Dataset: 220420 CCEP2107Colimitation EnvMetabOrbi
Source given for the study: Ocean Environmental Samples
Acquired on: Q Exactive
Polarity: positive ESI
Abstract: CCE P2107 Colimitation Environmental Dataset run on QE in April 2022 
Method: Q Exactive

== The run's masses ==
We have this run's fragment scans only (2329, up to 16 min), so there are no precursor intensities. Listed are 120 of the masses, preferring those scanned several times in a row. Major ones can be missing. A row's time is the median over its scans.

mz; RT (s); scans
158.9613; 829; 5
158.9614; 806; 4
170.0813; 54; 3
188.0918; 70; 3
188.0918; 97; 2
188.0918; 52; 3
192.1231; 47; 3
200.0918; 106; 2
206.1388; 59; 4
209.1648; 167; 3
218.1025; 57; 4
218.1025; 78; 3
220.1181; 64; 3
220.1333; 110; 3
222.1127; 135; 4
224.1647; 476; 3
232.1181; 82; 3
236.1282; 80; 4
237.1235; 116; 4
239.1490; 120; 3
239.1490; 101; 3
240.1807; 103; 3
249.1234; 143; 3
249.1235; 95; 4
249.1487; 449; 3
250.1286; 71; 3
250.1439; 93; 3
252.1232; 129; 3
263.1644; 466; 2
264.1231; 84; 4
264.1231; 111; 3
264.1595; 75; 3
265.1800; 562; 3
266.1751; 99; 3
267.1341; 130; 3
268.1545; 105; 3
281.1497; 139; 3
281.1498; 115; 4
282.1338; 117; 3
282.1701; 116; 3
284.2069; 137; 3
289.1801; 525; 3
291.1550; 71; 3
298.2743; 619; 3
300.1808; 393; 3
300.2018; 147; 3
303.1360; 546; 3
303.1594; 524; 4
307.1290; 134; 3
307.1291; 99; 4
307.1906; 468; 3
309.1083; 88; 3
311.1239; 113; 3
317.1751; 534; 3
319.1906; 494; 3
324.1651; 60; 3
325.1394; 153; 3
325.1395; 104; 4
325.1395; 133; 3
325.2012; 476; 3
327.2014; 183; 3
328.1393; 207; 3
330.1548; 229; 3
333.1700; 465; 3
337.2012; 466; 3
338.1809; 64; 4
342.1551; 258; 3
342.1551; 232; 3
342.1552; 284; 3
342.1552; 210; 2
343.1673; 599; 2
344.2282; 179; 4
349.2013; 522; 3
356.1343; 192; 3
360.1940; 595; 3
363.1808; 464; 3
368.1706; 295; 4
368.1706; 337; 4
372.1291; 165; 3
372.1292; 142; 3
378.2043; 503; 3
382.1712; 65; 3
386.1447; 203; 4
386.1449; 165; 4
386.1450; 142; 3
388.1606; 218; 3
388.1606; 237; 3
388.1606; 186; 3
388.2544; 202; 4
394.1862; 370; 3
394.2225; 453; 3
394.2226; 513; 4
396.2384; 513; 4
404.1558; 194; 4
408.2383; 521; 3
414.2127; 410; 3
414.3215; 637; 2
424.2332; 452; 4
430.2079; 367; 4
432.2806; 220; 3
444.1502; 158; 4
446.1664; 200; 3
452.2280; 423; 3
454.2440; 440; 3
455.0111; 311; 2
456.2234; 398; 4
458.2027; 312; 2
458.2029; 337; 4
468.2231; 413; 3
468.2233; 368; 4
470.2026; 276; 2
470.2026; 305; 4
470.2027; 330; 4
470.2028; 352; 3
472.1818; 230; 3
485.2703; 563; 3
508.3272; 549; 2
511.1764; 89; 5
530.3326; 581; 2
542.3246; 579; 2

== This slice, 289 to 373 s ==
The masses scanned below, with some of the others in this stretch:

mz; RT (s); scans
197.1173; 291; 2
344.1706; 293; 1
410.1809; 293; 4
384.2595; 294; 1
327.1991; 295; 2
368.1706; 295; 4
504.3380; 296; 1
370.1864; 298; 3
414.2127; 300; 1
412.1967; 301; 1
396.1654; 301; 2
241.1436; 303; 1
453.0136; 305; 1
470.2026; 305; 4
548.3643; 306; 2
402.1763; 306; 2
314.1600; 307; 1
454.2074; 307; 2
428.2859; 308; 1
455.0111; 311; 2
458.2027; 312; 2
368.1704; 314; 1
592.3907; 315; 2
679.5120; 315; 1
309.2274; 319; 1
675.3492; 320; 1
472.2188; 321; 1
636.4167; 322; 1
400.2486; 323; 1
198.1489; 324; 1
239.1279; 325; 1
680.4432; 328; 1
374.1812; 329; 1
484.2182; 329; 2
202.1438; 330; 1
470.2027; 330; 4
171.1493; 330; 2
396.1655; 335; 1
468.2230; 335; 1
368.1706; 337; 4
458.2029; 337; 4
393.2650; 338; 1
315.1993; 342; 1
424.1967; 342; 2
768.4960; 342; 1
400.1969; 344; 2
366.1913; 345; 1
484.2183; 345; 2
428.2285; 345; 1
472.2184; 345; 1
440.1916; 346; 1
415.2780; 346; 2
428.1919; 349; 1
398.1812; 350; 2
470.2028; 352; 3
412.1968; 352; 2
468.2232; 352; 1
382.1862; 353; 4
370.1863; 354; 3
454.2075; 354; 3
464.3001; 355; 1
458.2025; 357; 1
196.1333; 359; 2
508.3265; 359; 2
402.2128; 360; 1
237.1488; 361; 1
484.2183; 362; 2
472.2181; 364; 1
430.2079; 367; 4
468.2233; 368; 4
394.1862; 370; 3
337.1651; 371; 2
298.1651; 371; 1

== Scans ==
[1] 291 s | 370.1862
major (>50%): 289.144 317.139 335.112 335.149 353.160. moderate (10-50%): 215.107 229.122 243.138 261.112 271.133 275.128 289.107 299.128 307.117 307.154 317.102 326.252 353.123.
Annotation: Likely formula C18H24O7 ([M+NH4]+, ion C18H28NO7+). (p = 1.00).
Peaks: 353.160 C18H25O7+ loss of NH3; 335.149 C18H23O6+ loss of H2O + NH3; 317.139 C18H21O5+ loss of 2 H2O + NH3; 307.154 C17H23O5+ loss of CH5NO2; 307.117 C16H19O6+; 299.128 C18H19O4+; 289.144 C17H21O4+; 289.107 C16H17O5+; 275.128 C16H19O4+; 271.133 C17H19O3+; 261.112 C15H17O4+; 243.138 C16H19O2+; 229.122 C15H17O2+

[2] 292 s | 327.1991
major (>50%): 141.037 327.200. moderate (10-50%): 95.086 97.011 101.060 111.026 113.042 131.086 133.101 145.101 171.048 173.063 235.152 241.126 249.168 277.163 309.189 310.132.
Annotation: Composition C18H31O3S+; not identified further. (p = 0.95).
Peaks: 327.200 C18H31O3S+ precursor; 309.189 C18H29O2S+ loss of H2O; 277.163 C17H25OS+; 249.168 C16H25S+ loss of C2H6O3; 241.126 C13H21O2S+ loss of C5H10O; 235.152 C15H23S+ loss of C3H8O3; 173.063 C8H13O2S+ loss of C10H18O; 171.048 C8H11O2S+ loss of C10H20O; 141.037 C7H9OS+ loss of C11H22O2; 131.086 C10H11+; 113.042 C6H9S+; 111.026 C6H7S+; 101.060 C5H9O2+; 97.011 C5H5S+; 95.086 C7H11+

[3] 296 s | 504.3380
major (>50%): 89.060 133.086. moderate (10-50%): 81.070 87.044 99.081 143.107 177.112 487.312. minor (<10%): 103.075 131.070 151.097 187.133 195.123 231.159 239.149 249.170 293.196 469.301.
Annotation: Likely formula C22H46O11 ([M+NH4]+, ion C22H50NO11+). (p = 1.00). Class: Organooxygen compounds.
Peaks: 487.312 C22H47O11+ loss of NH3; 239.149 C10H23O6+; 231.159 C12H23O4+; 195.123 C8H19O5+; 187.133 C10H19O3+; 177.112 C8H17O4+; 151.097 C6H15O4+; 143.107 C8H15O2+; 131.070 C6H11O3+; 99.081 C6H11O+; 89.060 C4H9O2+; 87.044 C4H7O2+; 81.070 C6H9+

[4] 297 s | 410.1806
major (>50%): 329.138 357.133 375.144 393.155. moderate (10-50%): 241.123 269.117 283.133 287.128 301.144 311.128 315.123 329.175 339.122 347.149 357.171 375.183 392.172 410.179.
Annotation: Composition C20H28NO8+; not identified further. (p = 1.00).
Peaks: 410.179 C20H28NO8+ precursor; 393.155 C20H25O8+ loss of NH3; 392.172 C20H26NO7+ loss of H2O; 375.144 C20H23O7+ loss of H2O + NH3; 357.133 C20H21O6+ loss of 2 H2O + NH3; 347.149 C19H23O6+ loss of CH5NO2; 339.122 C20H19O5+; 329.138 C19H21O5+; 315.123 C18H19O5+; 311.128 C19H19O4+; 301.144 C18H21O4+ loss of C2H7NO4; 287.128 C17H19O4+ loss of C3H9NO4; 283.133 C18H19O3+; 269.117 C17H17O3+; 241.123 C16H17O2+ loss of C4H11NO6

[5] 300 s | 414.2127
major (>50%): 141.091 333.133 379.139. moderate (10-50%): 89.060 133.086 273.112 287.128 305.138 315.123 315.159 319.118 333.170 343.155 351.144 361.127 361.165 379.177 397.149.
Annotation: Likely formula C20H28O8 ([M+NH4]+, ion C20H32NO8+). (p = 0.98).
Peaks: 361.165 C20H25O6+ loss of 2 H2O + NH3; 351.144 C18H23O7+; 343.155 C20H23O5+; 333.170 C19H25O5+; 333.133 C18H21O6+; 319.118 C17H19O6+; 315.159 C19H23O4+; 315.123 C18H19O5+; 305.138 C17H21O5+; 287.128 C17H19O4+; 141.091 C8H13O2+; 89.060 C4H9O2+

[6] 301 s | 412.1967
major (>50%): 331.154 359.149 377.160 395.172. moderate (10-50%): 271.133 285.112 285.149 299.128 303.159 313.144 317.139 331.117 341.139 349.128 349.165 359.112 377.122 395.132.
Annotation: Likely formula C20H26O8 ([M+NH4]+, ion C20H30NO8+). (p = 0.99).
Peaks: 395.172 C20H27O8+ loss of NH3; 377.160 C20H25O7+ loss of H2O + NH3; 359.149 C20H23O6+ loss of 2 H2O + NH3; 349.165 C19H25O6+ loss of CH5NO2; 349.128 C18H21O7+; 341.139 C20H21O5+; 331.154 C19H23O5+; 331.117 C18H19O6+; 317.139 C18H21O5+; 313.144 C19H21O4+; 303.159 C18H23O4+ loss of C2H7NO4; 299.128 C18H19O4+; 285.149 C18H21O3+; 285.112 C17H17O4+; 271.133 C17H19O3+

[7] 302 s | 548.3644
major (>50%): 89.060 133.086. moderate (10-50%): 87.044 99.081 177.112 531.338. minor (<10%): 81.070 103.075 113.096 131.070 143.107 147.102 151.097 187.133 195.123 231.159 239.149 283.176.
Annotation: Likely formula C24H50O12 ([M+NH4]+, ion C24H54NO12+). (p = 0.99). Class: Organooxygen compounds.
Peaks: 531.338 C24H51O12+ loss of NH3; 239.149 C10H23O6+; 195.123 C8H19O5+; 177.112 C8H17O4+; 143.107 C8H15O2+; 131.070 C6H11O3+; 103.075 C5H11O2+; 99.081 C6H11O+; 89.060 C4H9O2+; 87.044 C4H7O2+; 81.070 C6H9+

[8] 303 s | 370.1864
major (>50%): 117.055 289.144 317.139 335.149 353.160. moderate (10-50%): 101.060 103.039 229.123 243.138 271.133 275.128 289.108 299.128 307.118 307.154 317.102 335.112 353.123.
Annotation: Likely formula C18H24O7 ([M+NH4]+, ion C18H28NO7+). (p = 0.98).
Peaks: 353.160 C18H25O7+ loss of NH3; 335.149 C18H23O6+ loss of H2O + NH3; 317.139 C18H21O5+ loss of 2 H2O + NH3; 307.154 C17H23O5+ loss of CH5NO2; 307.118 C16H19O6+; 299.128 C18H19O4+; 289.144 C17H21O4+; 289.108 C16H17O5+; 275.128 C16H19O4+; 271.133 C17H19O3+; 243.138 C16H19O2+; 229.123 C15H17O2+; 117.055 C5H9O3+; 103.039 C4H7O3+; 101.060 C5H9O2+

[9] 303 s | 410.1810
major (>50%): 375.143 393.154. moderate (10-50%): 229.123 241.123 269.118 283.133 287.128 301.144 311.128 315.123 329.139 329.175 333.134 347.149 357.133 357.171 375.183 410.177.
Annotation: Composition C20H28NO8+; not identified further. (p = 1.00).
Peaks: 410.177 C20H28NO8+ precursor; 393.154 C20H25O8+ loss of NH3; 375.143 C20H23O7+ loss of H2O + NH3; 357.133 C20H21O6+ loss of 2 H2O + NH3; 347.149 C19H23O6+ loss of CH5NO2; 333.134 C18H21O6+ loss of C2H7NO2; 329.139 C19H21O5+; 315.123 C18H19O5+; 311.128 C19H19O4+; 301.144 C18H21O4+ loss of C2H7NO4; 287.128 C17H19O4+ loss of C3H9NO4; 283.133 C18H19O3+; 269.118 C17H17O3+; 241.123 C16H17O2+ loss of C4H11NO6; 229.123 C15H17O2+ loss of C5H11NO6

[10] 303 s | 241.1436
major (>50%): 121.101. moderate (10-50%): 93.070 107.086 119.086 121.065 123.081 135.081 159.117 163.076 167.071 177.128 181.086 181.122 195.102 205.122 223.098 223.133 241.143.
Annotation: Likely formula C13H20O4 ([M+H]+, ion C13H21O4+). (p = 0.97).
Peaks: 241.143 C13H21O4+ precursor; 223.133 C13H19O3+ loss of H2O; 205.122 C13H17O2+ loss of 2 H2O; 195.102 C11H15O3+ loss of C2H6O; 181.122 C11H17O2+ loss of C2H4O2; 181.086 C10H13O3+ loss of C3H8O; 177.128 C12H17O+ loss of CH2O2 + H2O; 167.071 C9H11O3+ loss of C4H10O; 163.076 C10H11O2+; 159.117 C12H15+; 135.081 C9H11O+ loss of C4H10O3; 123.081 C8H11O+ loss of C5H10O3; 121.101 C9H13+ loss of C4H8O4; 121.065 C8H9O+ loss of C5H12O3; 119.086 C9H11+ loss of C4H10O4; 107.086 C8H11+ loss of C5H10O4; 93.070 C7H9+ loss of C6H12O4

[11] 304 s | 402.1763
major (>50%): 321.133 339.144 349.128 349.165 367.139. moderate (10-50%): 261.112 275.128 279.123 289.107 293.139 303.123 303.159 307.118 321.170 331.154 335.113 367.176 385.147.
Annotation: Likely formula C18H24O9 ([M+NH4]+, ion C18H28NO9+). (p = 0.98).
Peaks: 367.139 C18H23O8+ loss of H2O + NH3; 349.128 C18H21O7+ loss of 2 H2O + NH3; 339.144 C17H23O7+ loss of CH5NO2; 335.113 C17H19O7+; 321.133 C17H21O6+; 307.118 C16H19O6+; 303.123 C17H19O5+; 293.139 C16H21O5+ loss of C2H7NO4; 289.107 C16H17O5+; 279.123 C15H19O5+ loss of C3H9NO4; 275.128 C16H19O4+; 261.112 C15H17O4+

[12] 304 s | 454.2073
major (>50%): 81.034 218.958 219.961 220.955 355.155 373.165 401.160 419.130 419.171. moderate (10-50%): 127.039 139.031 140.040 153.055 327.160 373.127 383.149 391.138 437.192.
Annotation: Likely formula C22H28O9 ([M+NH4]+, ion C22H32NO9+). (p = 0.97).
Peaks: 419.171 C22H27O8+ loss of H2O + NH3; 401.160 C22H25O7+ loss of 2 H2O + NH3; 391.138 C20H23O8+; 383.149 C22H23O6+; 373.165 C21H25O6+; 355.155 C21H23O5+; 327.160 C20H23O4+; 153.055 C8H9O3+; 127.039 C6H7O3+; 81.034 C5H5O+

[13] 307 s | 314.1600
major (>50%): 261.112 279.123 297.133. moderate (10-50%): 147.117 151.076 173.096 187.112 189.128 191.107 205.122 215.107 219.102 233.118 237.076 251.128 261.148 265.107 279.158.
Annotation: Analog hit: Ambrosic acid | C=C(C(=O)O)C1CC2(C)C(=O)CCC23OC1CC3C | [M+NH4]+ | delta +31.9898 | +O2. 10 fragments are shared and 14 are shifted. Ion C15H24NO6+, neutral C15H20O6. The formula is firmer than the structure.
Peaks: 297.133 C15H21O6+ loss of NH3; 279.123 C15H19O5+ loss of H2O + NH3; 261.112 C15H17O4+ loss of 2 H2O + NH3; 251.128 C14H19O4+ loss of CH5NO2; 233.118 C14H17O3+; 219.102 C13H15O3+; 215.107 C14H15O2+; 205.122 C13H17O2+ loss of C2H7NO4; 191.107 C12H15O2+ loss of C3H9NO4; 187.112 C13H15O+; 173.096 C12H13O+; 151.076 C9H11O2+ loss of C6H13NO4; 147.117 C11H15+ loss of C4H9NO6

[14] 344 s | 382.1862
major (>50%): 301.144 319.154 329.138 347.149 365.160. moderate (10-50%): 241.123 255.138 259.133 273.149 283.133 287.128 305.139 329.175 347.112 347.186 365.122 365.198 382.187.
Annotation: Likely formula C19H24O7 ([M+NH4]+, ion C19H28NO7+). (p = 0.98).
Peaks: 382.187 C19H28NO7+ precursor; 365.160 C19H25O7+ loss of NH3; 347.149 C19H23O6+ loss of H2O + NH3; 329.138 C19H21O5+ loss of 2 H2O + NH3; 319.154 C18H23O5+ loss of CH5NO2; 305.139 C17H21O5+ loss of C2H7NO2; 301.144 C18H21O4+; 287.128 C17H19O4+; 283.133 C18H19O3+; 273.149 C17H21O3+ loss of C2H7NO4; 259.133 C16H19O3+ loss of C3H9NO4; 255.138 C17H19O2+; 241.123 C16H17O2+

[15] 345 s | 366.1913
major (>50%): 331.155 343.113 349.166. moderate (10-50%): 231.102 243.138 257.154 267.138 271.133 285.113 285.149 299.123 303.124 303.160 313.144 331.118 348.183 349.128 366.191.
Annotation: Likely formula C19H24O6 ([M+NH4]+, ion C19H28NO6+). (p = 0.92).
Peaks: 366.191 C19H28NO6+ precursor; 349.166 C19H25O6+ loss of NH3; 331.155 C19H23O5+ loss of H2O + NH3; 313.144 C19H21O4+ loss of 2 H2O + NH3; 303.160 C18H23O4+ loss of CH5NO2; 303.124 C17H19O5+; 285.149 C18H21O3+; 285.113 C17H17O4+; 271.133 C17H19O3+; 267.138 C18H19O2+; 257.154 C17H21O2+ loss of C2H7NO4; 243.138 C16H19O2+ loss of C3H9NO4; 231.102 C14H15O3+ loss of C5H13NO3

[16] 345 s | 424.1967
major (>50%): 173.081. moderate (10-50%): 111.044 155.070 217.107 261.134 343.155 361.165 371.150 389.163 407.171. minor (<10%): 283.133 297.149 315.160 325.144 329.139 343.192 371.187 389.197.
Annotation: Likely formula C21H26O8 ([M+NH4]+, ion C21H30NO8+). (p = 0.95).
Peaks: 407.171 C21H27O8+ loss of NH3; 371.150 C21H23O6+ loss of 2 H2O + NH3; 361.165 C20H25O6+ loss of CH5NO2; 343.155 C20H23O5+; 329.139 C19H21O5+; 325.144 C20H21O4+; 315.160 C19H23O4+ loss of C2H7NO4; 297.149 C19H21O3+; 283.133 C18H19O3+; 261.134 C12H21O6+ loss of C9H9NO2; 217.107 C10H17O5+; 173.081 C8H13O4+; 155.070 C8H11O3+; 111.044 C6H7O2+

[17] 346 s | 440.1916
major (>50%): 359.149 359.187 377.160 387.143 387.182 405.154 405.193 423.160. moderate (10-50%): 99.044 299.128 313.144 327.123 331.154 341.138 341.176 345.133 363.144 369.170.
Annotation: Likely formula C21H26O9 ([M+NH4]+, ion C21H30NO9+). (p = 0.95).
Peaks: 405.154 C21H25O8+ loss of H2O + NH3; 377.160 C20H25O7+ loss of CH5NO2; 363.144 C19H23O7+ loss of C2H7NO2; 359.149 C20H23O6+; 345.133 C19H21O6+; 341.138 C20H21O5+; 331.154 C19H23O5+ loss of C2H7NO4; 327.123 C19H19O5+; 313.144 C19H21O4+; 299.128 C18H19O4+; 99.044 C5H7O2+

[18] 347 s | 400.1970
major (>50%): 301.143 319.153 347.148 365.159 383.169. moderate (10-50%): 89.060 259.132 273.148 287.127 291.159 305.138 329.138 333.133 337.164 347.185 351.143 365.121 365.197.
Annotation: Likely formula C19H26O8 ([M+NH4]+, ion C19H30NO8+). (p = 0.98).
Peaks: 383.169 C19H27O8+ loss of NH3; 365.159 C19H25O7+ loss of H2O + NH3; 351.143 C18H23O7+; 347.148 C19H23O6+ loss of 2 H2O + NH3; 337.164 C18H25O6+ loss of CH5NO2; 333.133 C18H21O6+; 319.153 C18H23O5+; 305.138 C17H21O5+; 301.143 C18H21O4+; 291.159 C17H23O4+ loss of C2H7NO4; 287.127 C17H19O4+; 273.148 C17H21O3+; 259.132 C16H19O3+; 89.060 C4H9O2+

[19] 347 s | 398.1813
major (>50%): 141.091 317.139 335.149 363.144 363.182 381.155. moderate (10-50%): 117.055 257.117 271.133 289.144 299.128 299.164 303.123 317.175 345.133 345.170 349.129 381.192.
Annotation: Likely formula C19H24O8 ([M+NH4]+, ion C19H28NO8+). (p = 0.99).
Peaks: 381.155 C19H25O8+ loss of NH3; 363.144 C19H23O7+ loss of H2O + NH3; 349.129 C18H21O7+; 345.133 C19H21O6+ loss of 2 H2O + NH3; 335.149 C18H23O6+ loss of CH5NO2; 317.139 C18H21O5+; 303.123 C17H19O5+; 299.128 C18H19O4+; 289.144 C17H21O4+ loss of C2H7NO4; 271.133 C17H19O3+; 257.117 C16H17O3+; 141.091 C8H13O2+; 117.055 C5H9O3+

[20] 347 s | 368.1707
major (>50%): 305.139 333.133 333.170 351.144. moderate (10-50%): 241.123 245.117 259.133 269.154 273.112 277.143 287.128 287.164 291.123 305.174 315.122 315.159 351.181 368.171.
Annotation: Composition C18H26NO7+; not identified further. (p = 1.00).
Peaks: 368.171 C18H26NO7+ precursor; 351.144 C18H23O7+ loss of NH3; 333.133 C18H21O6+ loss of H2O + NH3; 315.122 C18H19O5+ loss of 2 H2O + NH3; 305.139 C17H21O5+ loss of CH5NO2; 291.123 C16H19O5+ loss of C2H7NO2; 287.128 C17H19O4+; 277.143 C16H21O4+ loss of C2H5NO3; 273.112 C16H17O4+; 259.133 C16H19O3+ loss of C2H7NO4; 245.117 C15H17O3+ loss of C3H9NO4; 241.123 C16H17O2+

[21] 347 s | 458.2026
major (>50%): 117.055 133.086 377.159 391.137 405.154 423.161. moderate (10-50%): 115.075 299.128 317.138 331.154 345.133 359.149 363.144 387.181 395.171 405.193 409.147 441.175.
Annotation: Likely formula C21H28O10 ([M+NH4]+, ion C21H32NO10+). (p = 0.95).
Peaks: 441.175 C21H29O10+ loss of NH3; 405.154 C21H25O8+ loss of 2 H2O + NH3; 395.171 C20H27O8+ loss of CH5NO2; 377.159 C20H25O7+; 363.144 C19H23O7+; 359.149 C20H23O6+; 345.133 C19H21O6+; 331.154 C19H23O5+; 317.138 C18H21O5+; 299.128 C18H19O4+; 117.055 C5H9O3+; 115.075 C6H11O2+

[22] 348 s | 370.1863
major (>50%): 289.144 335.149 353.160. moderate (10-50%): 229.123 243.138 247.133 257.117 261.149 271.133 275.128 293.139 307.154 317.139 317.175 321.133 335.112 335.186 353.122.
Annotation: Likely formula C18H24O7 ([M+NH4]+, ion C18H28NO7+). (p = 0.98).
Peaks: 353.160 C18H25O7+ loss of NH3; 335.149 C18H23O6+ loss of H2O + NH3; 321.133 C17H21O6+; 317.139 C18H21O5+ loss of 2 H2O + NH3; 307.154 C17H23O5+ loss of CH5NO2; 293.139 C16H21O5+ loss of C2H7NO2; 289.144 C17H21O4+; 275.128 C16H19O4+; 271.133 C17H19O3+; 261.149 C16H21O3+ loss of C2H7NO4; 257.117 C16H17O3+; 247.133 C15H19O3+ loss of C3H9NO4; 243.138 C16H19O2+; 229.123 C15H17O2+

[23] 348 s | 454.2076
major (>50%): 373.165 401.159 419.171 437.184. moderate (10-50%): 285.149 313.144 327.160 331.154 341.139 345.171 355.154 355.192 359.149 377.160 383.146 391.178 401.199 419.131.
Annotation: Likely formula C22H28O9 ([M+NH4]+, ion C22H32NO9+). (p = 0.94). Class: Prenol lipids.
Peaks: 419.171 C22H27O8+ loss of H2O + NH3; 401.159 C22H25O7+ loss of 2 H2O + NH3; 377.160 C20H25O7+ loss of C2H7NO2; 373.165 C21H25O6+; 359.149 C20H23O6+; 355.154 C21H23O5+; 345.171 C20H25O5+ loss of C2H7NO4; 341.139 C20H21O5+; 331.154 C19H23O5+ loss of C3H9NO4; 327.160 C20H23O4+; 313.144 C19H21O4+; 285.149 C18H21O3+ loss of C4H11NO6

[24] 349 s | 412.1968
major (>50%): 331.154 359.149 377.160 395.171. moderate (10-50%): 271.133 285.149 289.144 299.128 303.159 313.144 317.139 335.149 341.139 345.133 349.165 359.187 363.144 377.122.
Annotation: Likely formula C20H26O8 ([M+NH4]+, ion C20H30NO8+). (p = 0.99).
Peaks: 395.171 C20H27O8+ loss of NH3; 377.160 C20H25O7+ loss of H2O + NH3; 363.144 C19H23O7+; 359.149 C20H23O6+ loss of 2 H2O + NH3; 349.165 C19H25O6+ loss of CH5NO2; 345.133 C19H21O6+; 341.139 C20H21O5+; 335.149 C18H23O6+ loss of C2H7NO2; 331.154 C19H23O5+; 317.139 C18H21O5+; 313.144 C19H21O4+; 303.159 C18H23O4+ loss of C2H7NO4; 299.128 C18H19O4+; 289.144 C17H21O4+ loss of C3H9NO4; 285.149 C18H21O3+; 271.133 C17H19O3+

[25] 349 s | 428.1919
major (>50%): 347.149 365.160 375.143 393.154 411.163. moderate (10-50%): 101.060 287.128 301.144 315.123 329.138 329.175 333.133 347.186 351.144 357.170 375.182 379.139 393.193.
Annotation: Likely formula C20H26O9 ([M+NH4]+, ion C20H30NO9+). (p = 0.96).
Peaks: 393.154 C20H25O8+ loss of H2O + NH3; 379.139 C19H23O8+; 375.143 C20H23O7+ loss of 2 H2O + NH3; 365.160 C19H25O7+ loss of CH5NO2; 351.144 C18H23O7+ loss of C2H7NO2; 347.149 C19H23O6+; 333.133 C18H21O6+; 329.138 C19H21O5+; 315.123 C18H19O5+; 301.144 C18H21O4+; 287.128 C17H19O4+; 101.060 C5H9O2+

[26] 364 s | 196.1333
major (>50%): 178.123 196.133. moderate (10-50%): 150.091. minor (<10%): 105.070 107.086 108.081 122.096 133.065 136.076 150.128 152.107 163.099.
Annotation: Composition C11H18NO2+; not identified further. (p = 1.00).
Peaks: 196.133 C11H18NO2+ precursor; 178.123 C11H16NO+ loss of H2O; 150.091 C9H12NO+ loss of C2H6O

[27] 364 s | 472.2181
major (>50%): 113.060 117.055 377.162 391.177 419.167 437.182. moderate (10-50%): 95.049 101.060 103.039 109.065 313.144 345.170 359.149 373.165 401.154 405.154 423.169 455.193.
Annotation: Composition C22H34NO10+; not identified further. (p = 0.99).
Peaks: 455.193 C22H31O10+ loss of NH3; 437.182 C22H29O9+ loss of H2O + NH3; 405.154 C21H25O8+; 373.165 C21H25O6+; 359.149 C20H23O6+; 345.170 C20H25O5+; 313.144 C19H21O4+; 117.055 C5H9O3+; 113.060 C6H9O2+; 109.065 C7H9O+; 103.039 C4H7O3+; 101.060 C5H9O2+; 95.049 C6H7O+

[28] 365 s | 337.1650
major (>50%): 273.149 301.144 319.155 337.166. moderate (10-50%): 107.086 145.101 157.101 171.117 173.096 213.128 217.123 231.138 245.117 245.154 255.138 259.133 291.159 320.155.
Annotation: Composition C18H25O6+; not identified further. (p = 1.00).
Peaks: 337.166 C18H25O6+ precursor; 319.155 C18H23O5+ loss of H2O; 301.144 C18H21O4+ loss of 2 H2O; 291.159 C17H23O4+ loss of CH2O2; 273.149 C17H21O3+ loss of CH2O2 + H2O; 259.133 C16H19O3+ loss of C2H6O3; 255.138 C17H19O2+; 245.154 C16H21O2+ loss of C2H4O4; 245.117 C15H17O3+ loss of C3H8O3; 231.138 C15H19O2+ loss of C3H6O4; 217.123 C14H17O2+ loss of C4H8O4; 213.128 C15H17O+ loss of C3H8O5; 173.096 C12H13O+ loss of C6H12O5; 171.117 C13H15+ loss of C5H10O6; 157.101 C12H13+ loss of C6H12O6; 107.086 C8H11+

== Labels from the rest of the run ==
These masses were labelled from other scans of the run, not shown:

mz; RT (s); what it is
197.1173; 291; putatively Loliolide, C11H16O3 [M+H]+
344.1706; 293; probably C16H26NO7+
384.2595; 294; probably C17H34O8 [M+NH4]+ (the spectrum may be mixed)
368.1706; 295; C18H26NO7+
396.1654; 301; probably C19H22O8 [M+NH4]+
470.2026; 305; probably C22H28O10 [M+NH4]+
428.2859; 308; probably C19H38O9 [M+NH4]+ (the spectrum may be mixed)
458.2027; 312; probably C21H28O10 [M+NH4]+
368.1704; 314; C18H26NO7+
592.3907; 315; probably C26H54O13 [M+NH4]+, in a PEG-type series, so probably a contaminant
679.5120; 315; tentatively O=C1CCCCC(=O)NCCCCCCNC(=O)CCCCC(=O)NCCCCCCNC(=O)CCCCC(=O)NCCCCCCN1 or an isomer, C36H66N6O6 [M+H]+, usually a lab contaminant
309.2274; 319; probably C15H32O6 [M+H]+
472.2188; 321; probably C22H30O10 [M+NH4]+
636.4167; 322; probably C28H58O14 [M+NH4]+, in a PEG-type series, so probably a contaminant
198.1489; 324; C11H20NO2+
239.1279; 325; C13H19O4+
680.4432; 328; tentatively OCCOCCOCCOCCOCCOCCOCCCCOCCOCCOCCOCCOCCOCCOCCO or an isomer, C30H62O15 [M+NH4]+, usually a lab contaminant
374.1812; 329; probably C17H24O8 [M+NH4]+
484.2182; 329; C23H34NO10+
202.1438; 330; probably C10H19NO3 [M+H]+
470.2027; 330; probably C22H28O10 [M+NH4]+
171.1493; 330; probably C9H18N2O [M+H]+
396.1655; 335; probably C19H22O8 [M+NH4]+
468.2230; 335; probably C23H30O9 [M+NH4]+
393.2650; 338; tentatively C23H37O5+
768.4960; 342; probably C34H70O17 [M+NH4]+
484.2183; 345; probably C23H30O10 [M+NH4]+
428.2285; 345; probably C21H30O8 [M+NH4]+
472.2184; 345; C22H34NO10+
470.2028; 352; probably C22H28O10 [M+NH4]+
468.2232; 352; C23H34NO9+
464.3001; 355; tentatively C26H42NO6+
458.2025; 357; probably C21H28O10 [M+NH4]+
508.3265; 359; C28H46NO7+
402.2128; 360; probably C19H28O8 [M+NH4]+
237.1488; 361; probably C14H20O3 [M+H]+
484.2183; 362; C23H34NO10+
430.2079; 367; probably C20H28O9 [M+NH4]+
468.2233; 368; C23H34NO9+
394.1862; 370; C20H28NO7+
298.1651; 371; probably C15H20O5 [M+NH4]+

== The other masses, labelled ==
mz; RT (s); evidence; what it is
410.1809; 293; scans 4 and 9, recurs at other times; C20H28NO8+ (perhaps background, or a peak's tail)
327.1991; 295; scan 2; C18H31O3S+
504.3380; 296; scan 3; probably C22H46O11 [M+NH4]+, in a PEG-type series, so probably a contaminant
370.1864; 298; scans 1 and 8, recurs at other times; probably C18H24O7 [M+NH4]+ (perhaps background, or a peak's tail)
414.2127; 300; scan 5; probably C20H28O8 [M+NH4]+
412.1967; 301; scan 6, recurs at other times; probably C20H26O8 [M+NH4]+ (perhaps background, or a peak's tail)
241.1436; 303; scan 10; probably C13H20O4 [M+H]+
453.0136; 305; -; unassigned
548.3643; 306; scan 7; probably C24H50O12 [M+NH4]+, in a PEG-type series, so probably a contaminant
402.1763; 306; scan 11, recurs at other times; probably C18H24O9 [M+NH4]+ (perhaps background, or a peak's tail)
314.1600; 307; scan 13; probably C15H20O6 [M+NH4]+
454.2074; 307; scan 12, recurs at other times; probably C22H28O9 [M+NH4]+ (perhaps background, or a peak's tail)
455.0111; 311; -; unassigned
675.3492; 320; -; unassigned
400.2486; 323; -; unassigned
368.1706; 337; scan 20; C18H26NO7+
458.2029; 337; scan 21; probably C21H28O10 [M+NH4]+
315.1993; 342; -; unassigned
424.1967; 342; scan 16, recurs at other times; probably C21H26O8 [M+NH4]+ (perhaps background, or a peak's tail)
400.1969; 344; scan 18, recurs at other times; probably C19H26O8 [M+NH4]+ (perhaps background, or a peak's tail)
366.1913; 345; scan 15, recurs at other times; probably C19H24O6 [M+NH4]+ (perhaps background, or a peak's tail)
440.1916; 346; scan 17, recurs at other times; probably C21H26O9 [M+NH4]+ (perhaps background, or a peak's tail)
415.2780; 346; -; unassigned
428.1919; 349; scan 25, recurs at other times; probably C20H26O9 [M+NH4]+ (perhaps background, or a peak's tail)
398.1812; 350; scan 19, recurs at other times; probably C19H24O8 [M+NH4]+ (perhaps background, or a peak's tail)
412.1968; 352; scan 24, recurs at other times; probably C20H26O8 [M+NH4]+ (perhaps background, or a peak's tail)
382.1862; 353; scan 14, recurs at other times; probably C19H24O7 [M+NH4]+ (perhaps background, or a peak's tail)
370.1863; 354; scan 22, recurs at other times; probably C18H24O7 [M+NH4]+ (perhaps background, or a peak's tail)
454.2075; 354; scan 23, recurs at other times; probably C22H28O9 [M+NH4]+ (perhaps background, or a peak's tail)
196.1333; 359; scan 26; C11H18NO2+
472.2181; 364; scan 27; C22H34NO10+
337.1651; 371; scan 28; C18H25O6+